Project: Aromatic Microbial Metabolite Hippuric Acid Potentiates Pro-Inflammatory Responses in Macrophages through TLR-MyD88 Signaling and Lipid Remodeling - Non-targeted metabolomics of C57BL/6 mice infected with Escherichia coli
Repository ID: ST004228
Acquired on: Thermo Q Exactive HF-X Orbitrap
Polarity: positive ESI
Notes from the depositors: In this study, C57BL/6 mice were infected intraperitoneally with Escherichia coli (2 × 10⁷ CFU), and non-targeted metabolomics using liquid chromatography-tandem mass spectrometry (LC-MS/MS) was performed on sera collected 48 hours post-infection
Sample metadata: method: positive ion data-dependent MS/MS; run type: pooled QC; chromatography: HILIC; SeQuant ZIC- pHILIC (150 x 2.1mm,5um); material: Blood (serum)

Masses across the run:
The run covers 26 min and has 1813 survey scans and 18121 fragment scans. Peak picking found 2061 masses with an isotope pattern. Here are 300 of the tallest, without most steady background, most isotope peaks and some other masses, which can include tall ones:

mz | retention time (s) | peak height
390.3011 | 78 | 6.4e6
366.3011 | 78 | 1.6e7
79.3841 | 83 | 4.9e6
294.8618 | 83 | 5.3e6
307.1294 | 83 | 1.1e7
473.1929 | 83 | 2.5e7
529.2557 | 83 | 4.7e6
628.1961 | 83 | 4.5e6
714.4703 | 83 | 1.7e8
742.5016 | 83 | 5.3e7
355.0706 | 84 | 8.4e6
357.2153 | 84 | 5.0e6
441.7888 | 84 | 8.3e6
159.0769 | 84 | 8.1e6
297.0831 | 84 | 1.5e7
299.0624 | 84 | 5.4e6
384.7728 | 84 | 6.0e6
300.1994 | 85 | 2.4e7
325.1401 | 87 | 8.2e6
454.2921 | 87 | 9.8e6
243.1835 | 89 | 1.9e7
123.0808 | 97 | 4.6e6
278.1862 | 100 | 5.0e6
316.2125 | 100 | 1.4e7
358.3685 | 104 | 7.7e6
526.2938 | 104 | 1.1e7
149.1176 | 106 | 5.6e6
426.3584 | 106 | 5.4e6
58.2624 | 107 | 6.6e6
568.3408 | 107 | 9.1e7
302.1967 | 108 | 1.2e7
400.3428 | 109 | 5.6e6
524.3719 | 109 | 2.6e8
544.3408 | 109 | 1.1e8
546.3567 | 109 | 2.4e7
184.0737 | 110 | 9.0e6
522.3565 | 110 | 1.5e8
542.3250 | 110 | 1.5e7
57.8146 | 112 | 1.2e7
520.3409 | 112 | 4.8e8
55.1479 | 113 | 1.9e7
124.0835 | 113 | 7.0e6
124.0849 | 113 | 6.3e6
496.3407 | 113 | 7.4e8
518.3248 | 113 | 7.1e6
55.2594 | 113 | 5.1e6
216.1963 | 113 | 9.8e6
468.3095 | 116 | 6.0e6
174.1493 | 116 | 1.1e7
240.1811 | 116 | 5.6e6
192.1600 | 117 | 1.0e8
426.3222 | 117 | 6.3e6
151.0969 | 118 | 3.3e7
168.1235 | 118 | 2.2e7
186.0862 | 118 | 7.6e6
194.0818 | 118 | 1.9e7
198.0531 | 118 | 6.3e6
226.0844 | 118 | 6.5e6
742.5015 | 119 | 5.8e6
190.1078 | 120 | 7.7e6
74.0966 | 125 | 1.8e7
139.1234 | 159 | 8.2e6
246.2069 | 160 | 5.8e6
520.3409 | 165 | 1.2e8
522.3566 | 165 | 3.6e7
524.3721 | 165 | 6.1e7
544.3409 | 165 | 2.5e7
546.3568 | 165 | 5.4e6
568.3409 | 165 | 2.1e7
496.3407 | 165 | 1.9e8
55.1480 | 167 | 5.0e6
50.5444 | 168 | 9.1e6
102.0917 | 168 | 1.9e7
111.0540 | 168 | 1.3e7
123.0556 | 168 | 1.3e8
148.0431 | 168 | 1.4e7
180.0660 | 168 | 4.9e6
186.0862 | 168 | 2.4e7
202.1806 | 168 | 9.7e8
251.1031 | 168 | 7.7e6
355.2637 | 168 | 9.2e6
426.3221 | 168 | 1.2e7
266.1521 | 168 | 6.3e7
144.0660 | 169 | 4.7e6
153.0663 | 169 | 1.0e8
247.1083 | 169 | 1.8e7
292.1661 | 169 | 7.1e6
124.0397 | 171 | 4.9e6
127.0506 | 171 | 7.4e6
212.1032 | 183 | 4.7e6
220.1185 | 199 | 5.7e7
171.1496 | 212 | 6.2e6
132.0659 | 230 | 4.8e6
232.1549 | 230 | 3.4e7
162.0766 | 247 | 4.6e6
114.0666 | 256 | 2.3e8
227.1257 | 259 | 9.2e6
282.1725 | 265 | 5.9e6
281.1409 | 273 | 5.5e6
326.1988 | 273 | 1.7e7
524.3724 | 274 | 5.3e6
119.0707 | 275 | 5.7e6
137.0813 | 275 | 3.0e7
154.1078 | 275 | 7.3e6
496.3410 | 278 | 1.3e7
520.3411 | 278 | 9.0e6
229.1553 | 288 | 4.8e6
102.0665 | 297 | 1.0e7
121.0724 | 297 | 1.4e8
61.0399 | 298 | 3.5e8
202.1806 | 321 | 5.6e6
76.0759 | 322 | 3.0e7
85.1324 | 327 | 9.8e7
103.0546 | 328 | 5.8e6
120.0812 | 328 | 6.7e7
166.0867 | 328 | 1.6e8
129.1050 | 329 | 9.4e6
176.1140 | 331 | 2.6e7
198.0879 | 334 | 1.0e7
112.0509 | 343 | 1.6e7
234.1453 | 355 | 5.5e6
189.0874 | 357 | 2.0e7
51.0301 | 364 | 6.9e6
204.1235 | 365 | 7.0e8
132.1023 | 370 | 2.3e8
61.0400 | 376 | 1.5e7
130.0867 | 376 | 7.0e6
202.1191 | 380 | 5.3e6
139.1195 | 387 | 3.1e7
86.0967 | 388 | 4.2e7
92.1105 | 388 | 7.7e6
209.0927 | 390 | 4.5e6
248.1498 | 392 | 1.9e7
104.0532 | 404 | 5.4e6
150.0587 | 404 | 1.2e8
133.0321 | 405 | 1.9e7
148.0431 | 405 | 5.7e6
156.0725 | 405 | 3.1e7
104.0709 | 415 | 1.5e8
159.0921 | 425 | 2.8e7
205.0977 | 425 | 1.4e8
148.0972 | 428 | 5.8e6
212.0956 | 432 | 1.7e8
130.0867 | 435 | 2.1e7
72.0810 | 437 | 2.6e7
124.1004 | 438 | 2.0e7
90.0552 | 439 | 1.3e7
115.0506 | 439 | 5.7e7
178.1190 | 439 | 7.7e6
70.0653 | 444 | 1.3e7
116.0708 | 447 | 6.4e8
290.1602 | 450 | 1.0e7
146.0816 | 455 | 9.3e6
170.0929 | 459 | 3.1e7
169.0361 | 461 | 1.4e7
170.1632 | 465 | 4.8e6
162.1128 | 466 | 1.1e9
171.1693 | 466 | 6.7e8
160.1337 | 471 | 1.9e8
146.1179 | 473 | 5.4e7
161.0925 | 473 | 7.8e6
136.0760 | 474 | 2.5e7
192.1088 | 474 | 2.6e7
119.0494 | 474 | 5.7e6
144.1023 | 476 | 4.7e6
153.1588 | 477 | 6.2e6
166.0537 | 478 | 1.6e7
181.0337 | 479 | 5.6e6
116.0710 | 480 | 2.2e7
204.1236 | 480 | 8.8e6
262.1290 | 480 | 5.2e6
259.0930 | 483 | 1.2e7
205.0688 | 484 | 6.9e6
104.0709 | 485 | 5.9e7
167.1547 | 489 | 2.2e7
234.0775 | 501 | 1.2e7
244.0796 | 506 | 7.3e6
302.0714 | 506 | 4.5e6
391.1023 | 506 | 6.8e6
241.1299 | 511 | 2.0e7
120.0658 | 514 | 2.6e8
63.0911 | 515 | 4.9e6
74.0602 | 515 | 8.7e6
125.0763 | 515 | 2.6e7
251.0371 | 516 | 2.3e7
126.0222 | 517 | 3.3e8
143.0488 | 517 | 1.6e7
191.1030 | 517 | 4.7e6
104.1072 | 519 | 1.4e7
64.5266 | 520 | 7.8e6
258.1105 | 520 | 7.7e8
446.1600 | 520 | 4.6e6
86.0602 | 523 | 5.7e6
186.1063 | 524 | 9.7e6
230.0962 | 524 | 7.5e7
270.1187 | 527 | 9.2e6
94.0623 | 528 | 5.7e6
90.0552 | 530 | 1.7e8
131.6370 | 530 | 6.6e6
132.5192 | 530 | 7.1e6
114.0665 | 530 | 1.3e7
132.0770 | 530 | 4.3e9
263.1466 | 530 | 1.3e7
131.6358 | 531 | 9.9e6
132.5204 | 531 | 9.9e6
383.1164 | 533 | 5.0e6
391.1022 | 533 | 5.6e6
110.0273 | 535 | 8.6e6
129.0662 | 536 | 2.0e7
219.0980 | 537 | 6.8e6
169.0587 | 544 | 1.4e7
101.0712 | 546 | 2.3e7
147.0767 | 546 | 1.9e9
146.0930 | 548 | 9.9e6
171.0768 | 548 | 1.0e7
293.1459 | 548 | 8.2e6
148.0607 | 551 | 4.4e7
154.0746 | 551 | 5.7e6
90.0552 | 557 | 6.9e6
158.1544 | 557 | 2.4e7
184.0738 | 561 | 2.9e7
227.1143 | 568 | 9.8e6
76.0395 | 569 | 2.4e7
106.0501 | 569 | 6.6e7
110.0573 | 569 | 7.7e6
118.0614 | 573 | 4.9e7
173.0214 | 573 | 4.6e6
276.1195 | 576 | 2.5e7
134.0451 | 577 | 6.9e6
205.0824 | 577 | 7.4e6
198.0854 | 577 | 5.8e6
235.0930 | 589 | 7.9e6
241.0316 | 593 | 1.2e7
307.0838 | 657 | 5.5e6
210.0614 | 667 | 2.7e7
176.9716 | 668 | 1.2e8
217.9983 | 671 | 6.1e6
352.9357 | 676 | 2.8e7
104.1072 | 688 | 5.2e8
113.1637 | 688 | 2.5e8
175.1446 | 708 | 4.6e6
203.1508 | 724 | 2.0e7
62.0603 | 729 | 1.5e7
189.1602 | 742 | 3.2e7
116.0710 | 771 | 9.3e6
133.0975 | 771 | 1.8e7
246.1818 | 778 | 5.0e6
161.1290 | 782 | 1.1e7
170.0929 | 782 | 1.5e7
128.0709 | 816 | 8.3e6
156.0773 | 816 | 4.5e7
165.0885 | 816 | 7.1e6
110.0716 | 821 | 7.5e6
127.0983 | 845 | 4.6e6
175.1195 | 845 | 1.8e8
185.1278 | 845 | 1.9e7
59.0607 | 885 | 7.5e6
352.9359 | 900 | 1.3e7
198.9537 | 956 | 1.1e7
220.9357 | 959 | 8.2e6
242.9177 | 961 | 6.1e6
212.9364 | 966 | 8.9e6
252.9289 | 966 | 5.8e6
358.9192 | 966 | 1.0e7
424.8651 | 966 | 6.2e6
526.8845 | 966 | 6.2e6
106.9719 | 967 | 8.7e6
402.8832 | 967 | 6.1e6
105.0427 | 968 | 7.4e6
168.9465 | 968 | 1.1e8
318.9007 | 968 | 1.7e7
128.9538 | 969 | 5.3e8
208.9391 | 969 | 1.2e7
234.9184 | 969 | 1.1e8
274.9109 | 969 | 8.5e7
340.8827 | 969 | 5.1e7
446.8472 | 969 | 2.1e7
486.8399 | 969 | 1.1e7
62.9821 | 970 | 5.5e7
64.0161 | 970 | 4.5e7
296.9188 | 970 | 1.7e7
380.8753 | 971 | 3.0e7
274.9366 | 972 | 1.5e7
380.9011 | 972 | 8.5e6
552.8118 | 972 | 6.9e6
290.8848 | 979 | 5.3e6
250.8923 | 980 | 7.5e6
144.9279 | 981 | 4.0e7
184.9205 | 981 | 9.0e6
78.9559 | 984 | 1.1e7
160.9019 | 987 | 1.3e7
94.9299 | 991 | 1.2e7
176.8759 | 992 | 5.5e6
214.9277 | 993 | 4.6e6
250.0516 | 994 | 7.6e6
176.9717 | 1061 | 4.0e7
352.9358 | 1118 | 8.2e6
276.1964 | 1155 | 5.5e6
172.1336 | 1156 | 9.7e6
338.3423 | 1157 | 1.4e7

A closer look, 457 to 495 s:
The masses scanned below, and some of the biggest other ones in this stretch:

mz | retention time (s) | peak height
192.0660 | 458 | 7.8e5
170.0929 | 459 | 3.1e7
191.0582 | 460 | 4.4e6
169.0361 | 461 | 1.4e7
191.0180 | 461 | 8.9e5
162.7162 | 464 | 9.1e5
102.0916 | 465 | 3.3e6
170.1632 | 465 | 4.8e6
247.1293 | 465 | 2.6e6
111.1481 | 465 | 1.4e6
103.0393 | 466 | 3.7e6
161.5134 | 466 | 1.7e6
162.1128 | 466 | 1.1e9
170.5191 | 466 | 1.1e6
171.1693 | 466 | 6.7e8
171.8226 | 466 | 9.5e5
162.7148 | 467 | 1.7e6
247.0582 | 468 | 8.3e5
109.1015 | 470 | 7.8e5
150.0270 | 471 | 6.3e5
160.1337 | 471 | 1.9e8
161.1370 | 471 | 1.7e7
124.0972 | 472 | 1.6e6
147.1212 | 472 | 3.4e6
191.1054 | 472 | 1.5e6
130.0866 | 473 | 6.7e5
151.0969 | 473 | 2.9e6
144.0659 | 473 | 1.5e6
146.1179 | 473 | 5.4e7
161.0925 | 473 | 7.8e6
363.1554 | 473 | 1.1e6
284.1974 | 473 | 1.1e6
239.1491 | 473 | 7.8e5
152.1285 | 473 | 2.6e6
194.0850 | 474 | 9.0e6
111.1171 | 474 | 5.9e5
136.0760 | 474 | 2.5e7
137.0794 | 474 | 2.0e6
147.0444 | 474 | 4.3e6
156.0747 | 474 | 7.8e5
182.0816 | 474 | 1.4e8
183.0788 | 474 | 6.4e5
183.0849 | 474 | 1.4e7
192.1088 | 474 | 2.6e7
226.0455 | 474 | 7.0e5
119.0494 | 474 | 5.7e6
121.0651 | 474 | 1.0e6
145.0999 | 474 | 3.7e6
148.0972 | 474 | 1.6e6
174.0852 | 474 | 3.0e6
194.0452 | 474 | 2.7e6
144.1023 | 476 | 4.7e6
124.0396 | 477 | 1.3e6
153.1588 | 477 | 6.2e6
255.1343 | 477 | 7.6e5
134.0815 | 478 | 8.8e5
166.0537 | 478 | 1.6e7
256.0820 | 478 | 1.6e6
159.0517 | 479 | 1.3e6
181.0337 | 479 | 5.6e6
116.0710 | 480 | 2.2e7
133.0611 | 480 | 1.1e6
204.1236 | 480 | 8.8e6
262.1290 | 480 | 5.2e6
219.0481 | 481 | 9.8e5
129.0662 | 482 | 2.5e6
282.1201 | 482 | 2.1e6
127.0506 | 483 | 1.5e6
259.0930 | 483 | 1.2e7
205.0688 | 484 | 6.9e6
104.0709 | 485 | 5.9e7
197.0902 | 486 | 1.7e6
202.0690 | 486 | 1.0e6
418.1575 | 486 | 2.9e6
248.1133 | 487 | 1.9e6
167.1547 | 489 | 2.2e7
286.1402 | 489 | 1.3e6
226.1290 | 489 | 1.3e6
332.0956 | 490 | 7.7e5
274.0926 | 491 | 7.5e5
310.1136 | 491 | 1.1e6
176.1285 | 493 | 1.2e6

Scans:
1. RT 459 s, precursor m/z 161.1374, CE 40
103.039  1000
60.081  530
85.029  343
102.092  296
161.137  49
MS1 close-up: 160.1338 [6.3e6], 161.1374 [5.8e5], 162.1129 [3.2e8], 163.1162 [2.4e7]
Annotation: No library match. Formula: undetermined. The spectrum may be mixed.

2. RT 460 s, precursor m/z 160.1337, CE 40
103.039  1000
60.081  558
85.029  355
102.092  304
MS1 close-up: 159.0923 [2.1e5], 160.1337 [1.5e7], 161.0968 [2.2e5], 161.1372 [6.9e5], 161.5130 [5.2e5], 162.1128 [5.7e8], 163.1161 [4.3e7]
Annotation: Ion formula C8H18NO2+; adduct and structure open.
Peak assignments:
  102.092 C5H12NO+
  85.029 C4H5O2+
  60.081 C3H10N+

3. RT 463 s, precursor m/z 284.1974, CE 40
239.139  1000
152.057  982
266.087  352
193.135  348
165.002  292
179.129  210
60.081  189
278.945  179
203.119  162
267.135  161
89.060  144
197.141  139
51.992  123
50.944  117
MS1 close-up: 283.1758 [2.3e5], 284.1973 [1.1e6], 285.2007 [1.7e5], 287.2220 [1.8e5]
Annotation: Best ion formula, uncertain: C14H26N3O3+. This scan alone may not settle the call.

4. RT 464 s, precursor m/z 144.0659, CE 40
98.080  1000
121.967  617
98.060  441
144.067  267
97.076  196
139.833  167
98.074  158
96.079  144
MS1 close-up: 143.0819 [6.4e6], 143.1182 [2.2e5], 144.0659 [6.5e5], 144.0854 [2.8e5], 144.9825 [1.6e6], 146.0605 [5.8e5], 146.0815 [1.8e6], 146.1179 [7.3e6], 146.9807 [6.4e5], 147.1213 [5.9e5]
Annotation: Best ion formula, uncertain: C6H10NO3+. This scan alone may not settle the call.

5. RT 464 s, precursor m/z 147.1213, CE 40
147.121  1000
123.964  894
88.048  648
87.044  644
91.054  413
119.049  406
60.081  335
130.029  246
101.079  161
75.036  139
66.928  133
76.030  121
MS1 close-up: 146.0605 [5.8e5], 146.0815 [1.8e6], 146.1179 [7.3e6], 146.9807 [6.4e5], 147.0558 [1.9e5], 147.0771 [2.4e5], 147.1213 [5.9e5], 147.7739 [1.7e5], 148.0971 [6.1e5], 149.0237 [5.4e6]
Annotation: Ion formula C7H16NO2+; adduct and structure open. The selected precursor is its M+1 isotope peak. The spectrum may be mixed.

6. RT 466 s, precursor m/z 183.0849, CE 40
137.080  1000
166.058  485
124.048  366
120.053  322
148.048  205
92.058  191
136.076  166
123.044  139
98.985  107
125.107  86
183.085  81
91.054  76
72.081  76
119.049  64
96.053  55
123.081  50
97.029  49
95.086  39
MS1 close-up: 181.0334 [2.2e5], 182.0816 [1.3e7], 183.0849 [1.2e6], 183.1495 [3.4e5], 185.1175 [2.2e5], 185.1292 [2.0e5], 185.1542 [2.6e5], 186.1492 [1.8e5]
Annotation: Ion formula C9H12NO3+; adduct and structure open. The selected precursor is its M+1 isotope peak.

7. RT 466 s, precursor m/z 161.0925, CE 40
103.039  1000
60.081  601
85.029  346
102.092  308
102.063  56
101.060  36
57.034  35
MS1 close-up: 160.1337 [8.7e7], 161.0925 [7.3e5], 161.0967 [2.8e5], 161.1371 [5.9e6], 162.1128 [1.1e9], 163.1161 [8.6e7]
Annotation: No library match. Formula: undetermined. Low-mass fragments fit 103.039 C4H7O3+, 102.092 C5H12NO+, 85.029 C4H5O2+, 60.081 C3H10N+. The spectrum may be mixed.

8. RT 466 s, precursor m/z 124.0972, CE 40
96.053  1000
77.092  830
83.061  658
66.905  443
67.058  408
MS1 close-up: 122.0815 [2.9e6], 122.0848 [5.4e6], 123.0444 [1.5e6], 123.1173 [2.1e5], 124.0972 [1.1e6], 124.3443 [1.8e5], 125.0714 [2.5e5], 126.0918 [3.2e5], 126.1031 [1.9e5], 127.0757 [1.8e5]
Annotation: Best ion formula, uncertain: C4H14NO3+. This ion alone may not settle the call.

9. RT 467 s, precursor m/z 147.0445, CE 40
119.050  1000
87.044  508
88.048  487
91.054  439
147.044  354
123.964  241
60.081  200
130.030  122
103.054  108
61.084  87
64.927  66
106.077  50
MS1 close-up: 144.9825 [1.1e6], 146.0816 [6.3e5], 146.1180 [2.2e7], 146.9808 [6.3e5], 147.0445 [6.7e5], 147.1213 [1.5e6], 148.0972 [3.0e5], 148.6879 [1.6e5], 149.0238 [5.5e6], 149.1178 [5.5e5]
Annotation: Ion formula C9H7O2+; adduct and structure open. The spectrum may be mixed.

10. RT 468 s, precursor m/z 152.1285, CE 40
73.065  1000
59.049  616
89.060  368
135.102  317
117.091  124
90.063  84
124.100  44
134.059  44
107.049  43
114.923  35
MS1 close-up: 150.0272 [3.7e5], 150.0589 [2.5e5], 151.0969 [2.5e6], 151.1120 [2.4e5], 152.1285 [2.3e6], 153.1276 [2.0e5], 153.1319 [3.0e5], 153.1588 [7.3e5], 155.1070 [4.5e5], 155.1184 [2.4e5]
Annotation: Tentatively 2-(2-Ethoxyethoxy)ethanol, CCOCCOCCO or a related isomer (C6H14O3, [M+NH4]+). Class: Organooxygen compounds.
Possible structures for C6H14O3 [M+NH4]+ (probability):
  0.47 2-(2-Ethoxyethoxy)ethanol, CCOCCOCCO
  0.53 other
Peak assignments:
  135.102 C6H15O3+
  117.091 C6H13O2+
  89.060 C4H9O2+
  73.065 C4H9O+
  59.049 C3H7O+

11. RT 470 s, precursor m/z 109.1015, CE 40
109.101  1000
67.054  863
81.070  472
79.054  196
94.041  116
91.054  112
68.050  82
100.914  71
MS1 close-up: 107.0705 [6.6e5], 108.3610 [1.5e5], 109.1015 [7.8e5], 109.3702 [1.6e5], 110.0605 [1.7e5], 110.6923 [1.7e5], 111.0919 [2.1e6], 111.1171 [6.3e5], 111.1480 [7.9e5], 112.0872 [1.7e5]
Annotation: Ion formula C8H13+; adduct and structure open.
Peak assignments:
  109.101 C8H13+ (precursor)
  81.070 C6H9+
  79.054 C6H7+
  67.054 C5H7+

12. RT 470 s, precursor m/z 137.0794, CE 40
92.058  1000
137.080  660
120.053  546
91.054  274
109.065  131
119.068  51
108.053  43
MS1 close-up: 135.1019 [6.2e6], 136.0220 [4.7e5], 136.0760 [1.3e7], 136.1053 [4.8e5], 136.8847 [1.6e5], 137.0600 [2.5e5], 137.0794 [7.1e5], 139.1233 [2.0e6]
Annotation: Ion formula C8H10NO+; adduct and structure open. The selected precursor is its M+1 isotope peak.

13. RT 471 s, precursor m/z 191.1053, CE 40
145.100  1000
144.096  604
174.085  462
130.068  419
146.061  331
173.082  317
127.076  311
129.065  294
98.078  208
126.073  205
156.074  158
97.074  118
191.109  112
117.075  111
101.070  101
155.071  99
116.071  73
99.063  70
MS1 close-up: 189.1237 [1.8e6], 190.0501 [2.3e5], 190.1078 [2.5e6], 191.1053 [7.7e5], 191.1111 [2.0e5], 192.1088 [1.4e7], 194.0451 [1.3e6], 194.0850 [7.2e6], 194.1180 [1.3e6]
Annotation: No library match. Formula: undetermined. Precursor loses CH2O2 to 145.100.

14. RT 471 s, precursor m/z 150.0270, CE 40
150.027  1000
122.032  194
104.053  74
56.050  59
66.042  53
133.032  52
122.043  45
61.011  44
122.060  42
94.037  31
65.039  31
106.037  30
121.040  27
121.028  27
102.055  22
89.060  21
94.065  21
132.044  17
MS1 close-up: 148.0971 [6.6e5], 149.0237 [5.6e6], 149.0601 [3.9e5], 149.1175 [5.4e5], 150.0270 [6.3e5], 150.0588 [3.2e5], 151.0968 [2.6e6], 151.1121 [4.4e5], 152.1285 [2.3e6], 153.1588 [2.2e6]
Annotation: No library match. Formula: undetermined. Precursor loses CO to 122.032, CO2 to 106.037.

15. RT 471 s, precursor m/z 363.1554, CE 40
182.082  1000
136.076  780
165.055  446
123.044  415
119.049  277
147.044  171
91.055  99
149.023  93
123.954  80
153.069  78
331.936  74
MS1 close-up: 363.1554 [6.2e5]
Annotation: Ion formula C18H23N2O6+; adduct and structure open. Class: Carboxylic acids and derivatives.
Peak assignments:
  182.082 C9H12NO3+
  165.055 C9H9O3+
  149.023 C8H5O3+
  147.044 C9H7O2+
  136.076 C8H10NO+
  123.044 C7H7O2+
  119.049 C8H7O+
  91.055 C7H7+

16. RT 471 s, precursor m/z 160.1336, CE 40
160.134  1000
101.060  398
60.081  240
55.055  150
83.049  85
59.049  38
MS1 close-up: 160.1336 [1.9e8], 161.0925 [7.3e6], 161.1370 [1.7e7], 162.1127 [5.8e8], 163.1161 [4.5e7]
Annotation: Ion formula C8H18NO2+; adduct and structure open.
Peak assignments:
  160.134 C8H18NO2+ (precursor)
  101.060 C5H9O2+
  83.049 C5H7O+
  60.081 C3H10N+
  59.049 C3H7O+
  55.055 C4H7+

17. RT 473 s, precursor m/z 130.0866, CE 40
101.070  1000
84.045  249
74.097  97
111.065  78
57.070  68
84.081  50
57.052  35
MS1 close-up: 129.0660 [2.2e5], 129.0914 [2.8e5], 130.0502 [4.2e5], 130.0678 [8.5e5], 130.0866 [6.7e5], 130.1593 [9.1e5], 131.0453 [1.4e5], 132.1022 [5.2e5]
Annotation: Likely formula C6H11NO2 ([M+H]+, ion C6H12NO2+). The spectrum may be mixed.

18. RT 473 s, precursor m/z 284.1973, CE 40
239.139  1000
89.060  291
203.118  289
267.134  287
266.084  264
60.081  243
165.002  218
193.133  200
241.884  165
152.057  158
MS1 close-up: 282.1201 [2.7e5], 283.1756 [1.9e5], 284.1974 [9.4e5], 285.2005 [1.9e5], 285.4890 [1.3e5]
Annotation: Likely formula C14H25N3O3 ([M+H]+, ion C14H26N3O3+).
Peak assignments:
  239.139 C12H19N2O3+
  203.118 C12H15N2O+
  60.081 C3H10N+

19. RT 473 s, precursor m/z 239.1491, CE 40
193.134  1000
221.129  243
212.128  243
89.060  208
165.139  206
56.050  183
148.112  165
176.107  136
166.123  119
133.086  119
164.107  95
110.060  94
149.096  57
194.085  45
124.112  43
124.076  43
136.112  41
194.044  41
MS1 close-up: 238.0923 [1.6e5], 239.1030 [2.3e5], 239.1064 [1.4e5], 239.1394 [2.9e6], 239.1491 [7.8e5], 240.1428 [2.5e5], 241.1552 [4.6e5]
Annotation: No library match. Formula: undetermined. Low-mass fragments fit 166.123 C10H16NO+, 165.139 C10H17N2+, 164.107 C10H14NO+, 133.086 C6H13O3+, 110.060 C6H8NO+, 89.060 C4H9O2+, 56.050 C3H6N+. The spectrum may be mixed.

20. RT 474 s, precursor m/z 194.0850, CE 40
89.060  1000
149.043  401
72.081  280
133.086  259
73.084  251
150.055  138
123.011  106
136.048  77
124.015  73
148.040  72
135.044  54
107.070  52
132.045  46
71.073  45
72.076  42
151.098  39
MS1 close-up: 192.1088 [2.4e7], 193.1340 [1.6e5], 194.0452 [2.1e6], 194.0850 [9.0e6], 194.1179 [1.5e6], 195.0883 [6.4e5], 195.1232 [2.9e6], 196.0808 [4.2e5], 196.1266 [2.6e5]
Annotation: Ion formula C7H16NO3S+; adduct and structure open. This ion alone may not settle the call.
Peak assignments:
  133.086 C6H13O3+
  123.011 C3H7O3S+
  107.070 C4H11O3+
  89.060 C4H9O2+
  72.081 C4H10N+

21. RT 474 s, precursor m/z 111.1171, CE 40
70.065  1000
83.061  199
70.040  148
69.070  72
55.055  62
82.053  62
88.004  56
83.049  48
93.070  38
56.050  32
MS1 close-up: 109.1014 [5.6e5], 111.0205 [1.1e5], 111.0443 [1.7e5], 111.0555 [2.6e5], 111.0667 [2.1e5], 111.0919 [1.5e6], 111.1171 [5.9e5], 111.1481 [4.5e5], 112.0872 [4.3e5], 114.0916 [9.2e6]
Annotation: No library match. Formula: undetermined. Low-mass fragments fit 69.070 C5H9+, 55.055 C4H7+. The spectrum may be mixed.

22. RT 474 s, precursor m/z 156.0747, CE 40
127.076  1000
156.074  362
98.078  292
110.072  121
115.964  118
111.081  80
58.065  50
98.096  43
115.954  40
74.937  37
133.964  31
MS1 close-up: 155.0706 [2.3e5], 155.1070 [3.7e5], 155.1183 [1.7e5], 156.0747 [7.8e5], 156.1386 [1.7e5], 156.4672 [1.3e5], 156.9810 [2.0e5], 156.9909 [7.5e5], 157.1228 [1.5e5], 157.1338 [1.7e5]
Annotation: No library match. Formula: undetermined. Low-mass fragments fit 58.065 C3H8N+.

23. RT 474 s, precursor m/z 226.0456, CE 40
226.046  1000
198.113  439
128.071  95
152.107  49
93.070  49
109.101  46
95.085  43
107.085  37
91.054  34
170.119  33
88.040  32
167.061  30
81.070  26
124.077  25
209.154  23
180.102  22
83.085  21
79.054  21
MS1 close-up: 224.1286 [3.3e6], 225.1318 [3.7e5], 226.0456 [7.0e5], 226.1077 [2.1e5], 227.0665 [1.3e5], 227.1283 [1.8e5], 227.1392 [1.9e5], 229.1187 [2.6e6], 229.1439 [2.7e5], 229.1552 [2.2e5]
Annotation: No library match. Formula: undetermined. Low-mass fragments fit 91.054 C7H7+, 88.040 C3H6NO2+.

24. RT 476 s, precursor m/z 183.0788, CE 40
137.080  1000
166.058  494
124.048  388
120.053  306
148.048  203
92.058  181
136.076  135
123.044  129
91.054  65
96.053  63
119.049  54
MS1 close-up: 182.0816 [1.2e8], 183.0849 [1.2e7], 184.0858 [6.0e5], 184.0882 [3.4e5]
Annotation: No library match. Formula: undetermined. Low-mass fragments fit 91.054 C7H7+. The spectrum may be mixed.

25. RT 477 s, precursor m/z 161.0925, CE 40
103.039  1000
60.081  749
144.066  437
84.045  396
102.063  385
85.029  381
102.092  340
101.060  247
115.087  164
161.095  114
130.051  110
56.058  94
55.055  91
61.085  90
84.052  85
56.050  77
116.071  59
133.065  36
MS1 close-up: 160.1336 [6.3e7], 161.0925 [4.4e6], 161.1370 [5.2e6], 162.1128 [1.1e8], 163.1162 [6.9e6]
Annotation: Ion formula C6H13N2O3+; adduct and structure open.
Peak assignments:
  144.066 C6H10NO3+
  130.051 C5H8NO3+
  116.071 C5H10NO2+
  115.087 C5H11N2O+
  103.039 C4H7O3+
  102.092 C5H12NO+
  101.060 C5H9O2+
  85.029 C4H5O2+
  84.045 C4H6NO+
  60.081 C3H10N+
  56.050 C3H6N+
  55.055 C4H7+

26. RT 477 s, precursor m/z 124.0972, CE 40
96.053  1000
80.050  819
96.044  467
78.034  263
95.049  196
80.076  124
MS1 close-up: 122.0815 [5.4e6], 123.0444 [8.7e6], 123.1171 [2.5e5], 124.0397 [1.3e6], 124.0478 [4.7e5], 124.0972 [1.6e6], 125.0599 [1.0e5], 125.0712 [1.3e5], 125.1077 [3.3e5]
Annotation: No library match. Formula: undetermined. The spectrum may be mixed.

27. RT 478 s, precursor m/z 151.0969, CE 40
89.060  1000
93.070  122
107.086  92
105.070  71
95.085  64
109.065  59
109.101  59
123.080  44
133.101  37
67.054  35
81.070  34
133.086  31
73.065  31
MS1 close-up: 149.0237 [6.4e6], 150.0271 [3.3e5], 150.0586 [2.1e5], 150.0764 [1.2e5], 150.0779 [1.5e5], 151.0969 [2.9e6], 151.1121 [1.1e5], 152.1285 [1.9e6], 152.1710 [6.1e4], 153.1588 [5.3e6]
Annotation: Likely formula C6H14O4 ([M+H]+, ion C6H15O4+). Class: Organooxygen compounds.
Possible structures for C6H14O4 [M+H]+ (probability):
  0.52 Triethylene glycol, OCCOCCOCCO
  0.48 other
Peak assignments:
  89.060 C4H9O2+

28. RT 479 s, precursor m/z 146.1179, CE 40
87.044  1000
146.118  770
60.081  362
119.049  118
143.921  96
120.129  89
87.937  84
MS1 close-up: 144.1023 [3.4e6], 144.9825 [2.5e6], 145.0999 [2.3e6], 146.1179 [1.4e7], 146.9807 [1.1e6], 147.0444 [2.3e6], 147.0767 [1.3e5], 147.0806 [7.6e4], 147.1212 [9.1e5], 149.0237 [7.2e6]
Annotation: Ion formula C7H16NO2+; adduct and structure open.
Peak assignments:
  146.118 C7H16NO2+ (precursor)
  87.044 C4H7O2+
  60.081 C3H10N+

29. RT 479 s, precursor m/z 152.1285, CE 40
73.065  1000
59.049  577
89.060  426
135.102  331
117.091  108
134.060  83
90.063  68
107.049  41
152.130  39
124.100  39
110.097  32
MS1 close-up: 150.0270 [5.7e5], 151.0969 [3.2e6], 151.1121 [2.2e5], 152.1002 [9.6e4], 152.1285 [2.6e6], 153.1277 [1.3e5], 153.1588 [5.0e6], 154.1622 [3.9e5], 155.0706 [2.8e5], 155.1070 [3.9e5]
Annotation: Tentatively 2-(2-Ethoxyethoxy)ethanol, CCOCCOCCO or a related isomer (C6H14O3, [M+NH4]+). Class: Organooxygen compounds.
Possible structures for C6H14O3 [M+NH4]+ (probability):
  0.47 2-(2-Ethoxyethoxy)ethanol, CCOCCOCCO
  0.53 other
Peak assignments:
  152.130 C6H18NO3+ (precursor)
  135.102 C6H15O3+
  117.091 C6H13O2+
  89.060 C4H9O2+
  73.065 C4H9O+
  59.049 C3H7O+

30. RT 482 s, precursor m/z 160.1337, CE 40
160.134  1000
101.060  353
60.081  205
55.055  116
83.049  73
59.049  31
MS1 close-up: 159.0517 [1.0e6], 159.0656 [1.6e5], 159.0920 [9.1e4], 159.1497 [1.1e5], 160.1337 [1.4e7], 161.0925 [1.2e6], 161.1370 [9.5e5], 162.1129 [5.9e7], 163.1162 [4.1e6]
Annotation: Ion formula C8H18NO2+; adduct and structure open.
Peak assignments:
  160.134 C8H18NO2+ (precursor)
  101.060 C5H9O2+
  83.049 C5H7O+
  60.081 C3H10N+
  59.049 C3H7O+
  55.055 C4H7+

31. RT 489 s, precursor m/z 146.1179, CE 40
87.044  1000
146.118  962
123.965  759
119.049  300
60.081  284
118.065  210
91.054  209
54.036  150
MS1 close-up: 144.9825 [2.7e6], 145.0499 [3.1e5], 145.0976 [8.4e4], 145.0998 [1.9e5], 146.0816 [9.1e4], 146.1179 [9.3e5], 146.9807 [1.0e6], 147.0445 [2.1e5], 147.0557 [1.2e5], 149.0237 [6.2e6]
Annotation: Tentatively Acetylcholine, CC(=O)OCC[N+](C)(C)C (C7H16NO2, [M]+).

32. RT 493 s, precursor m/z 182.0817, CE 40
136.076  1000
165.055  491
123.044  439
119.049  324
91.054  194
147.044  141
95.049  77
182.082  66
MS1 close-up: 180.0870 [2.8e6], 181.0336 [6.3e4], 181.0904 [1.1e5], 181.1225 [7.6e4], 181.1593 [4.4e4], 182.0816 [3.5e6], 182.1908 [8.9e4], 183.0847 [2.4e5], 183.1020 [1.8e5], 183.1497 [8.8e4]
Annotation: Neutral formula C9H11NO3 ([M+H]+); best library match Tyrosine, SMILES c1cc(O)ccc1CC(N)C(=O)O.
Peak assignments:
  182.082 C9H12NO3+ (precursor)
  165.055 C9H9O3+
  147.044 C9H7O2+
  136.076 C8H10NO+
  123.044 C7H7O2+
  119.049 C8H7O+
  95.049 C6H7O+
  91.054 C7H7+

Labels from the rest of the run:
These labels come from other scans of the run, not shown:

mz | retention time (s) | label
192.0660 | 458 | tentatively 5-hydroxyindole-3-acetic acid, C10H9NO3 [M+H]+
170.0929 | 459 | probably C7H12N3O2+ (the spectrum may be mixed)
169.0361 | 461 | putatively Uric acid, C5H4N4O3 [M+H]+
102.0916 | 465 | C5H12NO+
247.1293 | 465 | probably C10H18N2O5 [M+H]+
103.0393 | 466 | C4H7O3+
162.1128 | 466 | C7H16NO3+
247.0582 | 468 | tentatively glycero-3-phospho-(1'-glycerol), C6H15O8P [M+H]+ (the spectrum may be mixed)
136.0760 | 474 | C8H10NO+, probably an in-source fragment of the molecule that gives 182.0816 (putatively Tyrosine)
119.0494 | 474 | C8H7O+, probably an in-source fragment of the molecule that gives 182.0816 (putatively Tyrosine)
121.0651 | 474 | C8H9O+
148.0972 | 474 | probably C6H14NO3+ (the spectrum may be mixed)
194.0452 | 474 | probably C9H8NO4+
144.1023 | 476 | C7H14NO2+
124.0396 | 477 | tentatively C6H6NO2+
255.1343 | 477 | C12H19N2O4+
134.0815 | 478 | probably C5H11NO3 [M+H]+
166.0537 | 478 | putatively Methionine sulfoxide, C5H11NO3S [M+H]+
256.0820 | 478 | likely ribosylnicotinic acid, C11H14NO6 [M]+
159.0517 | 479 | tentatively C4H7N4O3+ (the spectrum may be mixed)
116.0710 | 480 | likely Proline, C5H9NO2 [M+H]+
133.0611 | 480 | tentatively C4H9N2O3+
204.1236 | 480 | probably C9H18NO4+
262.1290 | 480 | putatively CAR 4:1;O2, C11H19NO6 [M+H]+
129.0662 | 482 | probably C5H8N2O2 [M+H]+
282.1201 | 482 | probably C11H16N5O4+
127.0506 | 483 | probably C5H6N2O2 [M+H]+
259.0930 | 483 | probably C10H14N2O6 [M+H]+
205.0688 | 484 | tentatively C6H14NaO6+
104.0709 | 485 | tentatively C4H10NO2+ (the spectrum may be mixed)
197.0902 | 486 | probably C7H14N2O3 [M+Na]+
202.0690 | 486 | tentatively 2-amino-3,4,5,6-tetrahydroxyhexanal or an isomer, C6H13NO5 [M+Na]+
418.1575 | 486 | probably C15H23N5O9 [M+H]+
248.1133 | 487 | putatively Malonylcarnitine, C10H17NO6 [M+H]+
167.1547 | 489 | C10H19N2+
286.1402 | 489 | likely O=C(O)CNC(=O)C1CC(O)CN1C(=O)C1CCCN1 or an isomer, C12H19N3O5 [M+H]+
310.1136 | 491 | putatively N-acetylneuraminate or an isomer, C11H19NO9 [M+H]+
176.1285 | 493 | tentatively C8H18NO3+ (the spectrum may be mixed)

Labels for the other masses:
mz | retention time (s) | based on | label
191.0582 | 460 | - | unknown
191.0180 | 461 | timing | probably [M+Na]+ of the molecule that gives 169.0361 (putatively Uric acid)
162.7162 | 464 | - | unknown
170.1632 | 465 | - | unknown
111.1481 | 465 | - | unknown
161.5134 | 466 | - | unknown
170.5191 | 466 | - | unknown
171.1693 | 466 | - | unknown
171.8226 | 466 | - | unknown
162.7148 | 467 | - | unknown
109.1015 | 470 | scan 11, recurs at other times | C8H13+ (perhaps background, or a peak's tail)
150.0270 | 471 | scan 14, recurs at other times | unknown (perhaps background, or a peak's tail)
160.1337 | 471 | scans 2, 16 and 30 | C8H18NO2+
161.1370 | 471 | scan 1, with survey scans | probably an isotope peak of 160.1337
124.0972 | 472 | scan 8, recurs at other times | tentatively C4H14NO3+ (perhaps background, or a peak's tail)
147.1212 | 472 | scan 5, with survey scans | probably an isotope peak of 146.1179
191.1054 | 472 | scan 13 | unknown
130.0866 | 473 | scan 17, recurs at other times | probably C6H11NO2 [M+H]+ (the spectrum may be mixed) (perhaps background, or a peak's tail)
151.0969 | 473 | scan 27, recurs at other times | probably C6H14O4 [M+H]+ (perhaps background, or a peak's tail)
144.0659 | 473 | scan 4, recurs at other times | tentatively C6H10NO3+ (perhaps background, or a peak's tail)
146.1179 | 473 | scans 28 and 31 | tentatively Acetylcholine, C7H16NO2 [M]+
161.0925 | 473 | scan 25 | C6H13N2O3+
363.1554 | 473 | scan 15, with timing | probably [2M+H]+ of the molecule that gives 182.0816 (putatively Tyrosine)
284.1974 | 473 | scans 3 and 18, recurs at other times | probably C14H25N3O3 [M+H]+ (perhaps background, or a peak's tail)
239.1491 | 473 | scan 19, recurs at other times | unknown (perhaps background, or a peak's tail)
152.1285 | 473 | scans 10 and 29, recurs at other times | tentatively 2-(2-Ethoxyethoxy)ethanol or an isomer, C6H14O3 [M+NH4]+, usually a lab contaminant (perhaps background, or a peak's tail)
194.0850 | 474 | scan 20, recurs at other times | probably C7H16NO3S+ (perhaps background, or a peak's tail)
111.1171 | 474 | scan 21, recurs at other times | unknown (perhaps background, or a peak's tail)
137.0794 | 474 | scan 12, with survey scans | probably an isotope peak of 136.0760
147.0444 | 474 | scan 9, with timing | C9H7O2+, probably an in-source fragment of the molecule that gives 182.0816 (putatively Tyrosine)
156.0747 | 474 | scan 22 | unknown
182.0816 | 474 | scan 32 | putatively Tyrosine, C9H11NO3 [M+H]+
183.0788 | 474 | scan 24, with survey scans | probably an isotope peak of 182.0816
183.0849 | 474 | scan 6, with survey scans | probably an isotope peak of 182.0816
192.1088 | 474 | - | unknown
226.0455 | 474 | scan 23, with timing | probably [M+2Na-H]+ of the molecule that gives 182.0816 (putatively Tyrosine)
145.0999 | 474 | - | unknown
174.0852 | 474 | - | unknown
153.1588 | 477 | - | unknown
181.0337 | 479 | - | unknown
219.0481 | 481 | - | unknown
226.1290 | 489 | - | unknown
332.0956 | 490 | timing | probably [M+Na]+ of the molecule that gives 310.1136 (putatively N-acetylneuraminate or an isomer)
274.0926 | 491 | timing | probably [M+H-2H2O]+ of the molecule that gives 310.1136 (putatively N-acetylneuraminate or an isomer)

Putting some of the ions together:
- At 461 s, 2 masses probably come from one molecule, putatively Uric acid (C5H4N4O3): 169.0361 [M+H]+ and 191.0180 [M+Na]+.
- At 474 s, 6 masses probably come from one molecule, putatively Tyrosine (C9H11NO3): 182.0816 [M+H]+, 226.0455 [M+2Na-H]+, 363.1554 [2M+H]+, 119.0494 fragment, 136.0760 fragment and 147.0444 fragment.
- At 491 s, 3 masses probably come from one molecule, putatively N-acetylneuraminate or an isomer (C11H19NO9): 310.1136 [M+H]+, 332.0956 [M+Na]+ and 274.0926 [M+H-2H2O]+.